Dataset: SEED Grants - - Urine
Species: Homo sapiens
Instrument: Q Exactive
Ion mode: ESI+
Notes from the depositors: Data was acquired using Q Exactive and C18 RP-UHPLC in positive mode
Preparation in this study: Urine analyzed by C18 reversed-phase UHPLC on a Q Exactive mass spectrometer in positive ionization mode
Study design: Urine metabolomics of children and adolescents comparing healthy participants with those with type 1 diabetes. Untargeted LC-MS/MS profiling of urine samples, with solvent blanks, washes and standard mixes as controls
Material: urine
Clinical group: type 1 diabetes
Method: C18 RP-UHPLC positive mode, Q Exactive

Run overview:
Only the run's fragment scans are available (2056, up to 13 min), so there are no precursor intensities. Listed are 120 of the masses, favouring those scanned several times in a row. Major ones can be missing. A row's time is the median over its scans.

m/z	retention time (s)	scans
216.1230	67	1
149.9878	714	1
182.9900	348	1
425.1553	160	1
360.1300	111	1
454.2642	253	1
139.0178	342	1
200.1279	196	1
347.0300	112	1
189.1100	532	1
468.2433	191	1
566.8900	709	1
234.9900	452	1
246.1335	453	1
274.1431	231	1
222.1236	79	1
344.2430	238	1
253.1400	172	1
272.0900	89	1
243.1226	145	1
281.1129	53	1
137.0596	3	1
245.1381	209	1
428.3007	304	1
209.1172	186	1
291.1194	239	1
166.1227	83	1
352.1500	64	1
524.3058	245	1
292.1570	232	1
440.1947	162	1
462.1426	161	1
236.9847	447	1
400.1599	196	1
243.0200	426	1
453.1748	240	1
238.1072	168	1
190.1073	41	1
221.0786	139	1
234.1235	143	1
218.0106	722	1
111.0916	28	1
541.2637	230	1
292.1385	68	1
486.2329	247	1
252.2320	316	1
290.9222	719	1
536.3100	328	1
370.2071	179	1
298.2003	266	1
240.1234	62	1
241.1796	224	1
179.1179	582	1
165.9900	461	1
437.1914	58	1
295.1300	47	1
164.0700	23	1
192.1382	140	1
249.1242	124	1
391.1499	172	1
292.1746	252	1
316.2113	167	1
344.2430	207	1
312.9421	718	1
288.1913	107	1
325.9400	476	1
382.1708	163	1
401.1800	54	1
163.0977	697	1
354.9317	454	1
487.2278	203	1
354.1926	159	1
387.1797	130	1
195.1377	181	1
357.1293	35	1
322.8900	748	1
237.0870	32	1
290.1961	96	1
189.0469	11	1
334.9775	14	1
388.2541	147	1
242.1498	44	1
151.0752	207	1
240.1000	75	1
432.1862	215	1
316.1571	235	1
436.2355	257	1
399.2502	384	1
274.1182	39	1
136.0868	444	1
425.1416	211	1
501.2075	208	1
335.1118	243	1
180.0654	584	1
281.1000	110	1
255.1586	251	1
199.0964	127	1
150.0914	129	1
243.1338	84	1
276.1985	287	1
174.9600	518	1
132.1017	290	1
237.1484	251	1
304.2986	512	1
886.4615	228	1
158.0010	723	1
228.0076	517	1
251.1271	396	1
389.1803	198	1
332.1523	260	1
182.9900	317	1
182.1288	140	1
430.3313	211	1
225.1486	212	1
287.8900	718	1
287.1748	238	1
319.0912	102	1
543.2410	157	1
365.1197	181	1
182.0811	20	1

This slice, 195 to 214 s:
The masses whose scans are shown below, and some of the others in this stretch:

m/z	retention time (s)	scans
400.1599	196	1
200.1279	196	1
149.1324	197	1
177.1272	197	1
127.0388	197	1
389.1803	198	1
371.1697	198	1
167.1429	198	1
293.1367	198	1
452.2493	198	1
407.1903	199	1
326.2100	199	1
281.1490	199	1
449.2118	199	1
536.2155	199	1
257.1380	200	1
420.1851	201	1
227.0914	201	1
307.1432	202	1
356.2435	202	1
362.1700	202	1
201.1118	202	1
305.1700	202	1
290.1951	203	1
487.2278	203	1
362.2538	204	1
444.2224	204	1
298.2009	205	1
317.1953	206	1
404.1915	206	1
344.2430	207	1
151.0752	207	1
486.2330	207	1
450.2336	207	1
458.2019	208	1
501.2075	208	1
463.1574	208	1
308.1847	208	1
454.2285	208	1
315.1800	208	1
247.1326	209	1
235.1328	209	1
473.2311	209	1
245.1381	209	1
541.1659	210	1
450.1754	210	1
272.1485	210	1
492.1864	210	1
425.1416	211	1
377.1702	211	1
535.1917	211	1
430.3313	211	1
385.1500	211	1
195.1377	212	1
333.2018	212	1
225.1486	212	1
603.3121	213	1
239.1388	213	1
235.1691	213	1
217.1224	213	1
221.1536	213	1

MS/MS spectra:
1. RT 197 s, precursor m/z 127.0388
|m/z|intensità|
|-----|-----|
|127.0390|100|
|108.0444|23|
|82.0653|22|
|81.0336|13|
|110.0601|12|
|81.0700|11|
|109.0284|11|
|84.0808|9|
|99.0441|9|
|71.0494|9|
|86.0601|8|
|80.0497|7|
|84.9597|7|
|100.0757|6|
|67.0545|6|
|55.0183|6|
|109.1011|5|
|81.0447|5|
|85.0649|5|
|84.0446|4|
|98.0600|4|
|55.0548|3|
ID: Mass differences fit H2O to 109.0284, CO to 99.0441, CH2O2 to 81.0336. Small ions: 109.0284 C6H5O2+, 99.0441 C5H7O2+, 81.0447 C4H5N2+, 81.0336 C5H5O+, 71.0494 C4H7O+, 67.0545 C5H7+, 55.0548 C4H7+, 55.0183 C3H3O+.

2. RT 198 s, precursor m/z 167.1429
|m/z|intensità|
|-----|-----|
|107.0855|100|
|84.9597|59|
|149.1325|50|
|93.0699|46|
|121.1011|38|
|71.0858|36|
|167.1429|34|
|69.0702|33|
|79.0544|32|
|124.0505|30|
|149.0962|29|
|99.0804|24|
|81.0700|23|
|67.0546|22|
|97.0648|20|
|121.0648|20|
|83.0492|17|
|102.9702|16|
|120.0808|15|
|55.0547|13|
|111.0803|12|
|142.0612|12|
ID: Mass differences fit H2O to 149.1325, C2H6O to 121.1011, C4H8 to 111.0803, C5H8 to 99.0804. Small ions: 149.1325 C11H17+, 121.1011 C9H13+, 111.0803 C7H11O+, 107.0855 C8H11+, 99.0804 C6H11O+, 97.0648 C6H9O+, 93.0699 C7H9+, 83.0492 C5H7O+, 81.0700 C6H9+, 79.0544 C6H7+, 71.0858 C5H11+, 69.0702 C5H9+, 67.0546 C5H7+, 55.0547 C4H7+.

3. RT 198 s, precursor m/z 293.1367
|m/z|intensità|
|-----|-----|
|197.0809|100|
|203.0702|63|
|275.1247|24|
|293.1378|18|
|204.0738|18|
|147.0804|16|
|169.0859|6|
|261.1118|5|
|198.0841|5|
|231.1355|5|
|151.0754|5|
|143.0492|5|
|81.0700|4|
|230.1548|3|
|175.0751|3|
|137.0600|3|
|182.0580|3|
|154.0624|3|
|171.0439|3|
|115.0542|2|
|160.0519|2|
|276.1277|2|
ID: Ion formula probably C16H21O5+. A better scan would help confirm this. Estimated probability 0.55.
Annotated peaks:
m/z 143.0492 C10H7O+
m/z 147.0804 C10H11O+
m/z 151.0754 C9H11O2+
m/z 169.0859 C9H13O3+
m/z 197.0809 C10H13O4+ loss of C6H8O
m/z 203.0702 C12H11O3+ loss of C4H10O2
m/z 261.1118 C15H17O4+ loss of CH4O
m/z 293.1378 precursor

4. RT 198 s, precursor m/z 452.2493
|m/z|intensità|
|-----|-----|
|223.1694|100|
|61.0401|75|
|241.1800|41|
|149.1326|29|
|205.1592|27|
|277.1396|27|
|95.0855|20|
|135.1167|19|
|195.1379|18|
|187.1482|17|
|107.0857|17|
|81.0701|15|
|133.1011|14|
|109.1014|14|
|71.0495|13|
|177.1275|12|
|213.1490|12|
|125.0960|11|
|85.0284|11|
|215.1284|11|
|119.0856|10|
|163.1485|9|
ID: Likely formula C20H34O10 ([M+NH4]+, ion C20H38NO10+). A better scan would help confirm this. Estimated probability 0.91.
Annotated peaks:
m/z 71.0495 C4H7O+
m/z 81.0701 C6H9+
m/z 85.0284 C4H5O2+
m/z 95.0855 C7H11+
m/z 107.0857 C8H11+
m/z 109.1014 C8H13+
m/z 119.0856 C9H11+
m/z 125.0960 C8H13O+
m/z 133.1011 C10H13+
m/z 135.1167 C10H15+
m/z 149.1326 C11H17+
m/z 163.1485 C12H19+
m/z 177.1275 C12H17O+
m/z 187.1482 C14H19+
m/z 195.1379 C12H19O2+
m/z 205.1592 C14H21O+
m/z 213.1490 C12H21O3+
m/z 215.1284 C11H19O4+
m/z 223.1694 C14H23O2+
m/z 241.1800 C14H25O3+

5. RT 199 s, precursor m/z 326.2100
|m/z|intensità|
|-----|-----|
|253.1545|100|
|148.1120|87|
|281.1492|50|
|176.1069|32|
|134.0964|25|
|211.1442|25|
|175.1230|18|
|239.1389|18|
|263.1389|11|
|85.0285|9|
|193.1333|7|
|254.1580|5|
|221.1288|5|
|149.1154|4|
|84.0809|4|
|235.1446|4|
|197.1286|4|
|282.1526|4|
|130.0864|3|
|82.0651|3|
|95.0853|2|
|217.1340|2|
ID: Small ions: 148.1120 C10H14N+, 134.0964 C9H12N+, 85.0285 C4H5O2+.

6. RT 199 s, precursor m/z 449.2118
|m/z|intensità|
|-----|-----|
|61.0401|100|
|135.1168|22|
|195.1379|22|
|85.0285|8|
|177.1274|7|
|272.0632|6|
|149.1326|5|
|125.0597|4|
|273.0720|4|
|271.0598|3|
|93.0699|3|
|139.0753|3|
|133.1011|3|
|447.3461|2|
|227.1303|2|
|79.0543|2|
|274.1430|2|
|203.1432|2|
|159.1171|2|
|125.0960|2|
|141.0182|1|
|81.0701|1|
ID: Small ions: 149.1326 C11H17+, 135.1168 C10H15+, 85.0285 C4H5O2+. Tentative formulas, best first: C19H33N2O10+, score 0.25.

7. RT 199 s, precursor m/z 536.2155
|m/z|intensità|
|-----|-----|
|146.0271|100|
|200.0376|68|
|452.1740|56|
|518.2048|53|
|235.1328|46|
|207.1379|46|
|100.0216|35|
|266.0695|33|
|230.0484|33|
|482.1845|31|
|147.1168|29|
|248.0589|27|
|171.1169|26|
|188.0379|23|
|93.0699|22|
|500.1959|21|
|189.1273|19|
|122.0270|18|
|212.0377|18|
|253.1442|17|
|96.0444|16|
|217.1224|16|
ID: Ion formula probably C23H38NO11S+. Estimated probability 0.57.
Annotated peaks:
m/z 93.0699 C7H9+
m/z 96.0444 C5H6NO+
m/z 100.0216 C4H6NS+
m/z 122.0270 C3H8NO2S+
m/z 146.0271 C5H8NO2S+
m/z 147.1168 C11H15+
m/z 171.1169 C13H15+
m/z 188.0379 C7H10NO3S+
m/z 189.1273 C13H17O+
m/z 200.0376 C8H10NO3S+
m/z 207.1379 C13H19O2+
m/z 212.0377 C9H10NO3S+
m/z 217.1224 C14H17O2+
m/z 230.0484 C9H12NO4S+
m/z 235.1328 C14H19O3+
m/z 248.0589 C9H14NO5S+
m/z 253.1442 C14H21O4+
m/z 266.0695 C9H16NO6S+
m/z 452.1740 C22H30NO7S+
m/z 482.1845 C23H32NO8S+ loss of 3 H2O
m/z 500.1959 C23H34NO9S+ loss of 2 H2O
m/z 518.2048 C23H36NO10S+ loss of H2O

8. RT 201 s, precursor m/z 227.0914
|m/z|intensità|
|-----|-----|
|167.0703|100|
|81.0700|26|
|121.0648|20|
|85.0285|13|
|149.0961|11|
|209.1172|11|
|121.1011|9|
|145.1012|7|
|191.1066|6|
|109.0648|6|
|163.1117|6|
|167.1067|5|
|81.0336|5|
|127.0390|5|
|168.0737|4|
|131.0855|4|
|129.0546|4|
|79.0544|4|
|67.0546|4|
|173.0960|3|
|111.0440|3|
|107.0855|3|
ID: Likely formula C11H14O5 ([M+H]+, ion C11H15O5+). Estimated probability 0.88.
Annotated peaks:
m/z 81.0336 C5H5O+
m/z 81.0700 C6H9+
m/z 85.0285 C4H5O2+
m/z 109.0648 C7H9O+
m/z 121.0648 C8H9O+
m/z 121.1011 C9H13+
m/z 127.0390 C6H7O3+
m/z 131.0855 C10H11+ loss of CH4O5
m/z 149.0961 C10H13O+ loss of CH2O4
m/z 167.0703 C9H11O3+ loss of C2H4O2

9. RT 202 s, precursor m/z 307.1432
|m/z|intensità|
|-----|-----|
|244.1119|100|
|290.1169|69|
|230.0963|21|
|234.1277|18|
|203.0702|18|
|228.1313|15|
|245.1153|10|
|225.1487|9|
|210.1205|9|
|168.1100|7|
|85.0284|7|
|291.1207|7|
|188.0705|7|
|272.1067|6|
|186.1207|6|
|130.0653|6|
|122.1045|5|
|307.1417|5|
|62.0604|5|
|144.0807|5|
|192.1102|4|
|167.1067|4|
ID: [M+H]+ of C19H18N2O2; best candidate, uncertain: O=C(O)C1Cc2c([nH]c3ccccc23)C(Cc2ccccc2)N1. Estimated probability 0.66.
Possible structures for C19H18N2O2 [M+H]+ (probability):
O=C(O)C1Cc2c([nH]c3ccccc23)C(Cc2ccccc2)N1, p=66%
none of these, p=34%
Annotated peaks:
m/z 62.0604 C2H8NO+
m/z 85.0284 C4H5O2+
m/z 130.0653 C9H8N+
m/z 144.0807 C10H10N+
m/z 188.0705 C11H10NO2+
m/z 230.0963 C17H12N+ loss of C2H7NO2
m/z 234.1277 C17H16N+ loss of C2H3NO2
m/z 244.1119 C18H14N+ loss of CH5NO2
m/z 272.1067 C19H14NO+ loss of H2O + NH3
m/z 290.1169 C19H16NO2+ loss of NH3
m/z 307.1417 precursor

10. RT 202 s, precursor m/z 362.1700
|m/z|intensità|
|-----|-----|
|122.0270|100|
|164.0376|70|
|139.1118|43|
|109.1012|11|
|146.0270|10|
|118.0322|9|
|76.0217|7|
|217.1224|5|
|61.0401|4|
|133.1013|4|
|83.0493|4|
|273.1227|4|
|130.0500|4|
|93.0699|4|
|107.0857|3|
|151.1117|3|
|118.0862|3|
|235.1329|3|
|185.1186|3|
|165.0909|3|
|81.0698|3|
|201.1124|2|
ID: Small ions: 139.1118 C9H15O+, 109.1012 C8H13+.

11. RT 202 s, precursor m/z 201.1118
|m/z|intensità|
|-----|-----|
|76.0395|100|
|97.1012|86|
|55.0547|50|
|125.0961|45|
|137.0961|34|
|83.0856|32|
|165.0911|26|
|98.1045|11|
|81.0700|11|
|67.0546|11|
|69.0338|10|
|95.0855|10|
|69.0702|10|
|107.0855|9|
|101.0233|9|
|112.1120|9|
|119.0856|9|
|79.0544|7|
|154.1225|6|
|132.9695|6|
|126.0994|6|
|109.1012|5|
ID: Likely formula C10H16O4 ([M+H]+, ion C10H17O4+). Estimated probability 0.85.
Annotated peaks:
m/z 55.0547 C4H7+
m/z 67.0546 C5H7+
m/z 69.0338 C4H5O+
m/z 69.0702 C5H9+
m/z 79.0544 C6H7+
m/z 81.0700 C6H9+
m/z 83.0856 C6H11+
m/z 95.0855 C7H11+
m/z 97.1012 C7H13+
m/z 101.0233 C4H5O3+
m/z 107.0855 C8H11+ loss of C2H6O4
m/z 109.1012 C8H13+ loss of C2H4O4
m/z 119.0856 C9H11+
m/z 125.0961 C8H13O+ loss of C2H4O3
m/z 137.0961 C9H13O+ loss of CH2O2 + H2O
m/z 165.0911 C10H13O2+ loss of 2 H2O

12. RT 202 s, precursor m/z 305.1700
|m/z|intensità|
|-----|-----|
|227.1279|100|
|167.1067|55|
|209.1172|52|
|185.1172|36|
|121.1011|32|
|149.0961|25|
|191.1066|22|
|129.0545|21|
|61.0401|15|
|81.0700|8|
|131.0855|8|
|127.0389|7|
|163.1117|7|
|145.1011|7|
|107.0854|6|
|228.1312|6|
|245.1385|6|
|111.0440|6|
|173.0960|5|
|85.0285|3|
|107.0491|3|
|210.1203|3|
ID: Small ions: 163.1117 C11H15O+, 149.0961 C10H13O+, 145.1011 C11H13+, 131.0855 C10H11+, 129.0545 C6H9O3+, 127.0389 C6H7O3+, 121.1011 C9H13+, 111.0440 C6H7O2+, 107.0854 C8H11+, 81.0700 C6H9+. Tentative formulas, best first: C13H25N2O6+, score 0.44.

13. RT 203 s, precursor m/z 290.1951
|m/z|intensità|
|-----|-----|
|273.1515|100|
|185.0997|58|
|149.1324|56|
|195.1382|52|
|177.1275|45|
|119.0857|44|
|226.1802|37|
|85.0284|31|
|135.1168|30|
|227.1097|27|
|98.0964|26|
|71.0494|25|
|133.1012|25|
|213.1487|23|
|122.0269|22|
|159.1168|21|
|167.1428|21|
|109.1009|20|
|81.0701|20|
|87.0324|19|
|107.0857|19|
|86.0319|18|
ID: Ion formula probably C14H28NO5+. A better scan would help confirm this. Estimated probability 0.53.
Annotated peaks:
m/z 71.0494 C4H7O+
m/z 81.0701 C6H9+
m/z 85.0284 C4H5O2+
m/z 107.0857 C8H11+
m/z 109.1009 C8H13+
m/z 119.0857 C9H11+
m/z 133.1012 C10H13+
m/z 135.1168 C10H15+
m/z 149.1324 C11H17+
m/z 159.1168 C12H15+
m/z 167.1428 C11H19O+
m/z 177.1275 C12H17O+
m/z 195.1382 C12H19O2+
m/z 213.1487 C12H21O3+ loss of C2H7NO2
m/z 226.1802 C13H24NO2+ loss of CH2O2 + H2O

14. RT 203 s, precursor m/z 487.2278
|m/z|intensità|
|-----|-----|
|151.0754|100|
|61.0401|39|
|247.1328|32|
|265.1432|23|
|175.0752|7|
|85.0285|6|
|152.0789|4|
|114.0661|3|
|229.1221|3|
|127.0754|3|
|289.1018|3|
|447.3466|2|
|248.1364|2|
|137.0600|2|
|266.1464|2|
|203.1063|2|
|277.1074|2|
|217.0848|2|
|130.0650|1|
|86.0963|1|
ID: Small ions: 85.0285 C4H5O2+. Tentative formulas, best first: C22H35N2O10+, score 0.41.

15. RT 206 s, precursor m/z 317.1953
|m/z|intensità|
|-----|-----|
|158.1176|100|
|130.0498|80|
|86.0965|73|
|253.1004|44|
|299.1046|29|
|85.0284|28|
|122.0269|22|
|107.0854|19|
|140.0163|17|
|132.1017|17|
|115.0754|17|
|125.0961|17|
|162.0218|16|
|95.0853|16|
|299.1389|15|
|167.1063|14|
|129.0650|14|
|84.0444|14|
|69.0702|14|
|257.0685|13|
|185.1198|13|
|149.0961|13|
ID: Small ions: 158.1176 C8H16NO2+, 149.0961 C10H13O+, 132.1017 C6H14NO2+, 125.0961 C8H13O+, 115.0754 C6H11O2+, 107.0854 C8H11+, 95.0853 C7H11+, 86.0965 C5H12N+, 85.0284 C4H5O2+, 84.0444 C4H6NO+, 69.0702 C5H9+.

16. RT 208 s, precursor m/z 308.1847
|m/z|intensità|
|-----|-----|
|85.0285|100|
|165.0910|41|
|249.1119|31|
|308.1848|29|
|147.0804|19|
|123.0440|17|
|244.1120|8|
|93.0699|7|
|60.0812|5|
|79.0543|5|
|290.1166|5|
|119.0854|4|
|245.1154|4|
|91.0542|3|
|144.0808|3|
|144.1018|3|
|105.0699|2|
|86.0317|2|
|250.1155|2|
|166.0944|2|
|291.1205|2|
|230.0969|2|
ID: Composition C17H26NO4+; not identified further. Estimated probability 1.00.
Annotated peaks:
m/z 60.0812 C3H10N+
m/z 79.0543 C6H7+
m/z 85.0285 C4H5O2+
m/z 93.0699 C7H9+
m/z 119.0854 C9H11+
m/z 123.0440 C7H7O2+
m/z 147.0804 C10H11O+
m/z 165.0910 C10H13O2+
m/z 249.1119 C14H17O4+ loss of C3H9N
m/z 308.1848 precursor

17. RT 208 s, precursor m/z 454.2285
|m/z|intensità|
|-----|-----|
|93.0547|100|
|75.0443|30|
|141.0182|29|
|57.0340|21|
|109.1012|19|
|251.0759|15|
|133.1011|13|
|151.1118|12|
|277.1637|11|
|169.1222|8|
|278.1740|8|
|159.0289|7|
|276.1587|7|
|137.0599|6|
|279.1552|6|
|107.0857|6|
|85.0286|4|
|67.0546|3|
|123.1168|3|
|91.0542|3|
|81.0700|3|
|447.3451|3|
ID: Tentative formulas, best first: C19H36NO11+, score 0.81. The first would be C19H32O11 as [M+NH4]+. Assuming C19H36NO11+: assigned ions: 278.1740 C16H24NO3+, 277.1637 C13H25O6+, 276.1587 C16H22NO3+, 251.0759 C9H15O8+, 169.1222 C10H17O2+, 159.0289 C6H7O5+, 151.1118 C10H15O+, 141.0182 C6H5O4+, 137.0599 C8H9O2+, 133.1011 C10H13+, 109.1012 C8H13+, 107.0857 C8H11+, 93.0547 C3H9O3+, 85.0286 C4H5O2+, 75.0443 C3H7O2+, 57.0340 C3H5O+.

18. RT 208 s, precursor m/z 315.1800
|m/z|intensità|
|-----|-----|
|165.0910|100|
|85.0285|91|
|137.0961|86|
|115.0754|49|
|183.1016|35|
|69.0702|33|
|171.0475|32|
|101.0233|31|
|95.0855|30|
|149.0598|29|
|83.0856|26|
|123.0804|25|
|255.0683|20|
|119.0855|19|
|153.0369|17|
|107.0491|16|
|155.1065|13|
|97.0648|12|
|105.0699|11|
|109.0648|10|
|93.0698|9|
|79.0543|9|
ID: Ion formula probably C16H27O6+. Estimated probability 0.90.
Annotated peaks:
m/z 69.0702 C5H9+
m/z 79.0543 C6H7+
m/z 83.0856 C6H11+
m/z 85.0285 C4H5O2+
m/z 93.0698 C7H9+
m/z 95.0855 C7H11+
m/z 97.0648 C6H9O+
m/z 101.0233 C4H5O3+
m/z 105.0699 C8H9+
m/z 107.0491 C7H7O+
m/z 109.0648 C7H9O+
m/z 115.0754 C6H11O2+
m/z 119.0855 C9H11+
m/z 123.0804 C8H11O+
m/z 137.0961 C9H13O+
m/z 149.0598 C9H9O2+
m/z 155.1065 C9H15O2+
m/z 165.0910 C10H13O2+
m/z 183.1016 C10H15O3+

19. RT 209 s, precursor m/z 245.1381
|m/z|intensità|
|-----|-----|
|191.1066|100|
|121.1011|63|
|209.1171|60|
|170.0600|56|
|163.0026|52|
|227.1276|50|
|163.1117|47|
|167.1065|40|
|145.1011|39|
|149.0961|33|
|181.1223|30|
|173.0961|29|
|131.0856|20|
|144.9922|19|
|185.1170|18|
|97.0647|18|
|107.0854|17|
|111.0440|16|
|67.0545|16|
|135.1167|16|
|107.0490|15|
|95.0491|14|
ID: Likely formula C12H20O5 ([M+H]+, ion C12H21O5+). Estimated probability 0.90.
Annotated peaks:
m/z 67.0545 C5H7+
m/z 95.0491 C6H7O+
m/z 97.0647 C6H9O+
m/z 107.0490 C7H7O+
m/z 107.0854 C8H11+
m/z 111.0440 C6H7O2+
m/z 121.1011 C9H13+
m/z 131.0856 C10H11+
m/z 135.1167 C10H15+
m/z 145.1011 C11H13+
m/z 149.0961 C10H13O+
m/z 163.1117 C11H15O+
m/z 167.1065 C10H15O2+ loss of C2H6O3
m/z 173.0961 C12H13O+
m/z 181.1223 C11H17O2+ loss of CH2O2 + H2O
m/z 185.1170 C10H17O3+ loss of C2H4O2
m/z 191.1066 C12H15O2+ loss of 3 H2O
m/z 209.1171 C12H17O3+ loss of 2 H2O
m/z 227.1276 C12H19O4+ loss of H2O

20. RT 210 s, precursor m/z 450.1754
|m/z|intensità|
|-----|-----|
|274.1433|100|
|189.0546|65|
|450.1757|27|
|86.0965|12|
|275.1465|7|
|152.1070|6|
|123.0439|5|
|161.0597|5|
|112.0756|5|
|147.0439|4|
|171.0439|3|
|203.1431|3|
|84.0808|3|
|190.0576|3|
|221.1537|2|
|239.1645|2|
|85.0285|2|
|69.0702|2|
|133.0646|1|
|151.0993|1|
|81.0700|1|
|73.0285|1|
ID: Likely formula C22H27NO9 ([M+H]+, ion C22H28NO9+). Estimated probability 0.98. Class: Organooxygen compounds.
Possible structures for C22H27NO9 [M+H]+ (probability):
O=C(O)C1OC(Oc2cc(C=CC=CC(=O)N3CCCCC3)ccc2O)C(O)C(O)C1O, p=17%
O=C(O)C1OC(Oc2ccc(C=CC=CC(=O)N3CCCCC3)cc2O)C(O)C(O)C1O (in silico), p=6%
none of these, p=77%
Annotated peaks:
m/z 86.0965 C5H12N+
m/z 112.0756 C6H10NO+
m/z 123.0439 C7H7O2+
m/z 152.1070 C9H14NO+
m/z 161.0597 C10H9O2+
m/z 189.0546 C11H9O3+
m/z 274.1433 C16H20NO3+
m/z 450.1757 precursor

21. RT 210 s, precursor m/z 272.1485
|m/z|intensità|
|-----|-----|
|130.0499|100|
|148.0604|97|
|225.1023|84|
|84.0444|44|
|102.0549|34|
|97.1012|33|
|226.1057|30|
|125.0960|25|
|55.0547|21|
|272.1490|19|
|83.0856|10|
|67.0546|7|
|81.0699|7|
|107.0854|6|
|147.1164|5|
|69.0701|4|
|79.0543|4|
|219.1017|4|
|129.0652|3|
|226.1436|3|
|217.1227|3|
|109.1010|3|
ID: Composition C13H22NO5+; not identified further. Estimated probability 0.99. Class: Carboxylic acids and derivatives.
Annotated peaks:
m/z 55.0547 C4H7+
m/z 67.0546 C5H7+
m/z 69.0701 C5H9+
m/z 81.0699 C6H9+
m/z 83.0856 C6H11+
m/z 84.0444 C4H6NO+
m/z 97.1012 C7H13+
m/z 102.0549 C4H8NO2+
m/z 107.0854 C8H11+
m/z 125.0960 C8H13O+
m/z 130.0499 C5H8NO3+
m/z 147.1164 C11H15+
m/z 148.0604 C5H10NO4+
m/z 272.1490 precursor

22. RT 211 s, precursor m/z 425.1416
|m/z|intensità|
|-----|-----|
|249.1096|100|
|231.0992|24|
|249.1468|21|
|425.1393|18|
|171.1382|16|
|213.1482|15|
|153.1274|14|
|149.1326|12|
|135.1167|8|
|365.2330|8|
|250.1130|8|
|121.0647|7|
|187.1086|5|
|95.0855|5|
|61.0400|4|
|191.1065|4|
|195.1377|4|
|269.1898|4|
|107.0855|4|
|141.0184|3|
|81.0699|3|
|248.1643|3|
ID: Likely formula C18H26O10 ([M+Na]+, ion C18H26NaO10+). Estimated probability 0.97.
Annotated peaks:
m/z 95.0855 C7H11+
m/z 121.0647 C8H9O+
m/z 135.1167 C10H15+
m/z 149.1326 C11H17+
m/z 153.1274 C10H17O+
m/z 171.1382 C10H19O2+
m/z 187.1086 C11H16NaO+
m/z 191.1065 C12H15O2+
m/z 195.1377 C12H19O2+
m/z 213.1482 C12H21O3+
m/z 231.0992 C12H16NaO3+
m/z 249.1096 C12H18NaO4+
m/z 249.1468 C13H22NaO3+
m/z 425.1393 precursor

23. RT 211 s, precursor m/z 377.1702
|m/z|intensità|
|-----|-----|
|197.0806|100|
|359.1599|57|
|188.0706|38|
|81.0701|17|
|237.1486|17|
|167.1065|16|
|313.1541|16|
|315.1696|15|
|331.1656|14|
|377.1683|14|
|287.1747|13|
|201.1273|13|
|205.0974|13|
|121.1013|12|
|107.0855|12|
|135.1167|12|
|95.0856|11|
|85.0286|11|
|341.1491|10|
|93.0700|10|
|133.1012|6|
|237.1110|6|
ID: Likely formula C19H24N2O6 ([M+H]+, ion C19H25N2O6+). Estimated probability 0.75.
Annotated peaks:
m/z 81.0701 C6H9+
m/z 85.0286 C4H5O2+
m/z 93.0700 C7H9+
m/z 95.0856 C7H11+
m/z 107.0855 C8H11+
m/z 121.1013 C9H13+
m/z 133.1012 C10H13+
m/z 135.1167 C10H15+
m/z 167.1065 C10H15O2+
m/z 188.0706 C11H10NO2+
m/z 197.0806 C10H13O4+
m/z 201.1273 C14H17O+
m/z 205.0974 C11H13N2O2+
m/z 237.1486 C14H21O3+
m/z 287.1747 C17H23N2O2+ loss of C2H2O4
m/z 313.1541 C18H21N2O3+ loss of CH2O2 + H2O
m/z 315.1696 C18H23N2O3+ loss of CH2O3
m/z 331.1656 C18H23N2O4+ loss of CH2O2
m/z 341.1491 C19H21N2O4+ loss of 2 H2O
m/z 359.1599 C19H23N2O5+ loss of H2O
m/z 377.1683 precursor

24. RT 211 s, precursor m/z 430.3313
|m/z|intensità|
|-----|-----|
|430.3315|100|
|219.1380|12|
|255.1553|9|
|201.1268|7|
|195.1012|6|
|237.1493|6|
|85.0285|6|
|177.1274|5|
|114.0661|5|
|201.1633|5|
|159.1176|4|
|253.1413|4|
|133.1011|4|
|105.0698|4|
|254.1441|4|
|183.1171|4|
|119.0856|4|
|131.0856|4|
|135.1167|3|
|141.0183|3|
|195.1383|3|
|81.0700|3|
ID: Likely formula C27H43NO3 ([M+H]+, ion C27H44NO3+). Estimated probability 0.76.
Annotated peaks:
m/z 81.0700 C6H9+
m/z 85.0285 C4H5O2+
m/z 105.0698 C8H9+
m/z 119.0856 C9H11+
m/z 131.0856 C10H11+
m/z 133.1011 C10H13+
m/z 135.1167 C10H15+
m/z 159.1176 C12H15+
m/z 177.1274 C12H17O+
m/z 183.1171 C14H15+
m/z 195.1012 C11H15O3+
m/z 195.1383 C12H19O2+
m/z 201.1268 C14H17O+
m/z 201.1633 C15H21+
m/z 219.1380 C14H19O2+
m/z 237.1493 C14H21O3+
m/z 430.3315 precursor

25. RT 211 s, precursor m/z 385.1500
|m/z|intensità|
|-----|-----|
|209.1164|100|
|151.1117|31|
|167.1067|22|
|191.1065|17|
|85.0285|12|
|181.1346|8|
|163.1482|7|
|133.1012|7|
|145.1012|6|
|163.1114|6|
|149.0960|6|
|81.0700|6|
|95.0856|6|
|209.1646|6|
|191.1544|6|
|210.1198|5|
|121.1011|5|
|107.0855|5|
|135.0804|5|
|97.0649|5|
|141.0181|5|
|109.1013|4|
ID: Composition C18H25O9+; not identified further. Estimated probability 0.95.
Annotated peaks:
m/z 81.0700 C6H9+
m/z 85.0285 C4H5O2+
m/z 95.0856 C7H11+
m/z 97.0649 C6H9O+
m/z 107.0855 C8H11+
m/z 109.1013 C8H13+
m/z 121.1011 C9H13+
m/z 133.1012 C10H13+
m/z 135.0804 C9H11O+
m/z 141.0181 C6H5O4+
m/z 145.1012 C11H13+
m/z 149.0960 C10H13O+
m/z 151.1117 C10H15O+
m/z 163.1114 C11H15O+
m/z 163.1482 C12H19+
m/z 167.1067 C10H15O2+
m/z 191.1065 C12H15O2+
m/z 209.1164 C12H17O3+

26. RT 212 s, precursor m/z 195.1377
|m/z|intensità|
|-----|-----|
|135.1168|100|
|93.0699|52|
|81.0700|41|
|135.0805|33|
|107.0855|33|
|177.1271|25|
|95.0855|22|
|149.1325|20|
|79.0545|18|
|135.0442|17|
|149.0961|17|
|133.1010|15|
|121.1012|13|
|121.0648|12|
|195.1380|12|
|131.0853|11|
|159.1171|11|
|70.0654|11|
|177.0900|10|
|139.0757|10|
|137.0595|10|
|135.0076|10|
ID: The ion is best explained as C12H19O2+.
Annotated peaks:
m/z 79.0545 C6H7+
m/z 81.0700 C6H9+
m/z 93.0699 C7H9+
m/z 95.0855 C7H11+
m/z 107.0855 C8H11+ loss of C4H8O2
m/z 121.0648 C8H9O+ loss of C4H10O
m/z 121.1012 C9H13+ loss of C3H6O2
m/z 131.0853 C10H11+
m/z 133.1010 C10H13+ loss of C2H6O2
m/z 135.0805 C9H11O+ loss of C3H8O
m/z 135.1168 C10H15+ loss of C2H4O2
m/z 137.0595 C8H9O2+ loss of C4H10
m/z 139.0757 C8H11O2+ loss of C4H8
m/z 149.0961 C10H13O+ loss of C2H6O
m/z 149.1325 C11H17+ loss of CH2O2
m/z 159.1171 C12H15+ loss of 2 H2O
m/z 177.1271 C12H17O+ loss of H2O
m/z 195.1380 precursor

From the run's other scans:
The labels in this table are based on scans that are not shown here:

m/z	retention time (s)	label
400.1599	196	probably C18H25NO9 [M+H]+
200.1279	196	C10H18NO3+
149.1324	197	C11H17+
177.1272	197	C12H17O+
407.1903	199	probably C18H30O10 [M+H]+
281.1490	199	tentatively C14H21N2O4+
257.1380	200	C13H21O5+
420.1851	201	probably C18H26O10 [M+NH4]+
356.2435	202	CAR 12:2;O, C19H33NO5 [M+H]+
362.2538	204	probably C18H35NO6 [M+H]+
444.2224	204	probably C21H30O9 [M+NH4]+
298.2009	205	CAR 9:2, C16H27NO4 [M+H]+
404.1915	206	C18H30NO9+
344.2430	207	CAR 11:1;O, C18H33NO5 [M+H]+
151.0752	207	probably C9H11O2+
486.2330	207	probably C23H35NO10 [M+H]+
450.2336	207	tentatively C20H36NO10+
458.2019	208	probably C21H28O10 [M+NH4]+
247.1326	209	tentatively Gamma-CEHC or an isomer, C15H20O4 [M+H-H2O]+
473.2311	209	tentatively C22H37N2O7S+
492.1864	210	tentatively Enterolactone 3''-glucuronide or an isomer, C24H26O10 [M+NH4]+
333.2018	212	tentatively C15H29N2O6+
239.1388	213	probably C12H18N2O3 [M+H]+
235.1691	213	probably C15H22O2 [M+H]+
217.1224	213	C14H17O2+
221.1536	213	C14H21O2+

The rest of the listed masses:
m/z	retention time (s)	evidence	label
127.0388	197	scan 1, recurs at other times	unknown (perhaps background, or a peak's tail)
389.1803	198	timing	probably [M+H-H2O]+ of the molecule that gives 407.1903 (C18H30O10)
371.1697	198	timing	probably [M+H-2H2O]+ of the molecule that gives 407.1903 (C18H30O10)
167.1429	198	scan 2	unknown
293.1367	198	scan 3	tentatively C16H21O5+
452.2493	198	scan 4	probably C20H34O10 [M+NH4]+
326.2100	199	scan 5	unknown
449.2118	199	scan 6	unknown
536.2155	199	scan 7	tentatively C23H38NO11S+
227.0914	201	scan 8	probably C11H14O5 [M+H]+
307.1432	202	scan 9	tentatively O=C(O)C1Cc2c([nH]c3ccccc23)C(Cc2ccccc2)N1, C19H18N2O2 [M+H]+
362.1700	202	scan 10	unknown
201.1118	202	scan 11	probably C10H16O4 [M+H]+
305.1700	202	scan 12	unknown
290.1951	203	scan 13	tentatively C14H28NO5+
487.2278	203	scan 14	unknown
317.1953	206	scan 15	unknown
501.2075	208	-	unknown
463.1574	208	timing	probably [M+Na]+ of the molecule that gives 458.2019 (C21H28O10)
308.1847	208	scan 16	C17H26NO4+
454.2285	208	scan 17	unknown
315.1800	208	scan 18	tentatively C16H27O6+
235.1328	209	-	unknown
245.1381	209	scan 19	probably C12H20O5 [M+H]+
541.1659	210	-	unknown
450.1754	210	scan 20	probably C22H27NO9 [M+H]+
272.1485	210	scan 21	C13H22NO5+
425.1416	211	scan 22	probably C18H26O10 [M+Na]+
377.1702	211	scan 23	probably C19H24N2O6 [M+H]+
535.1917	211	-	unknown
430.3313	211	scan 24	probably C27H43NO3 [M+H]+
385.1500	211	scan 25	C18H25O9+
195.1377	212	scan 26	C12H19O2+
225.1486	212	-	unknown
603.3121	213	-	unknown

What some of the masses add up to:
- At 199 s, 3 masses probably come from one molecule, C18H30O10: 407.1903 [M+H]+, 389.1803 [M+H-H2O]+ and 371.1697 [M+H-2H2O]+.
- At 208 s, 2 masses probably come from one molecule, C21H28O10: 458.2019 [M+NH4]+ and 463.1574 [M+Na]+.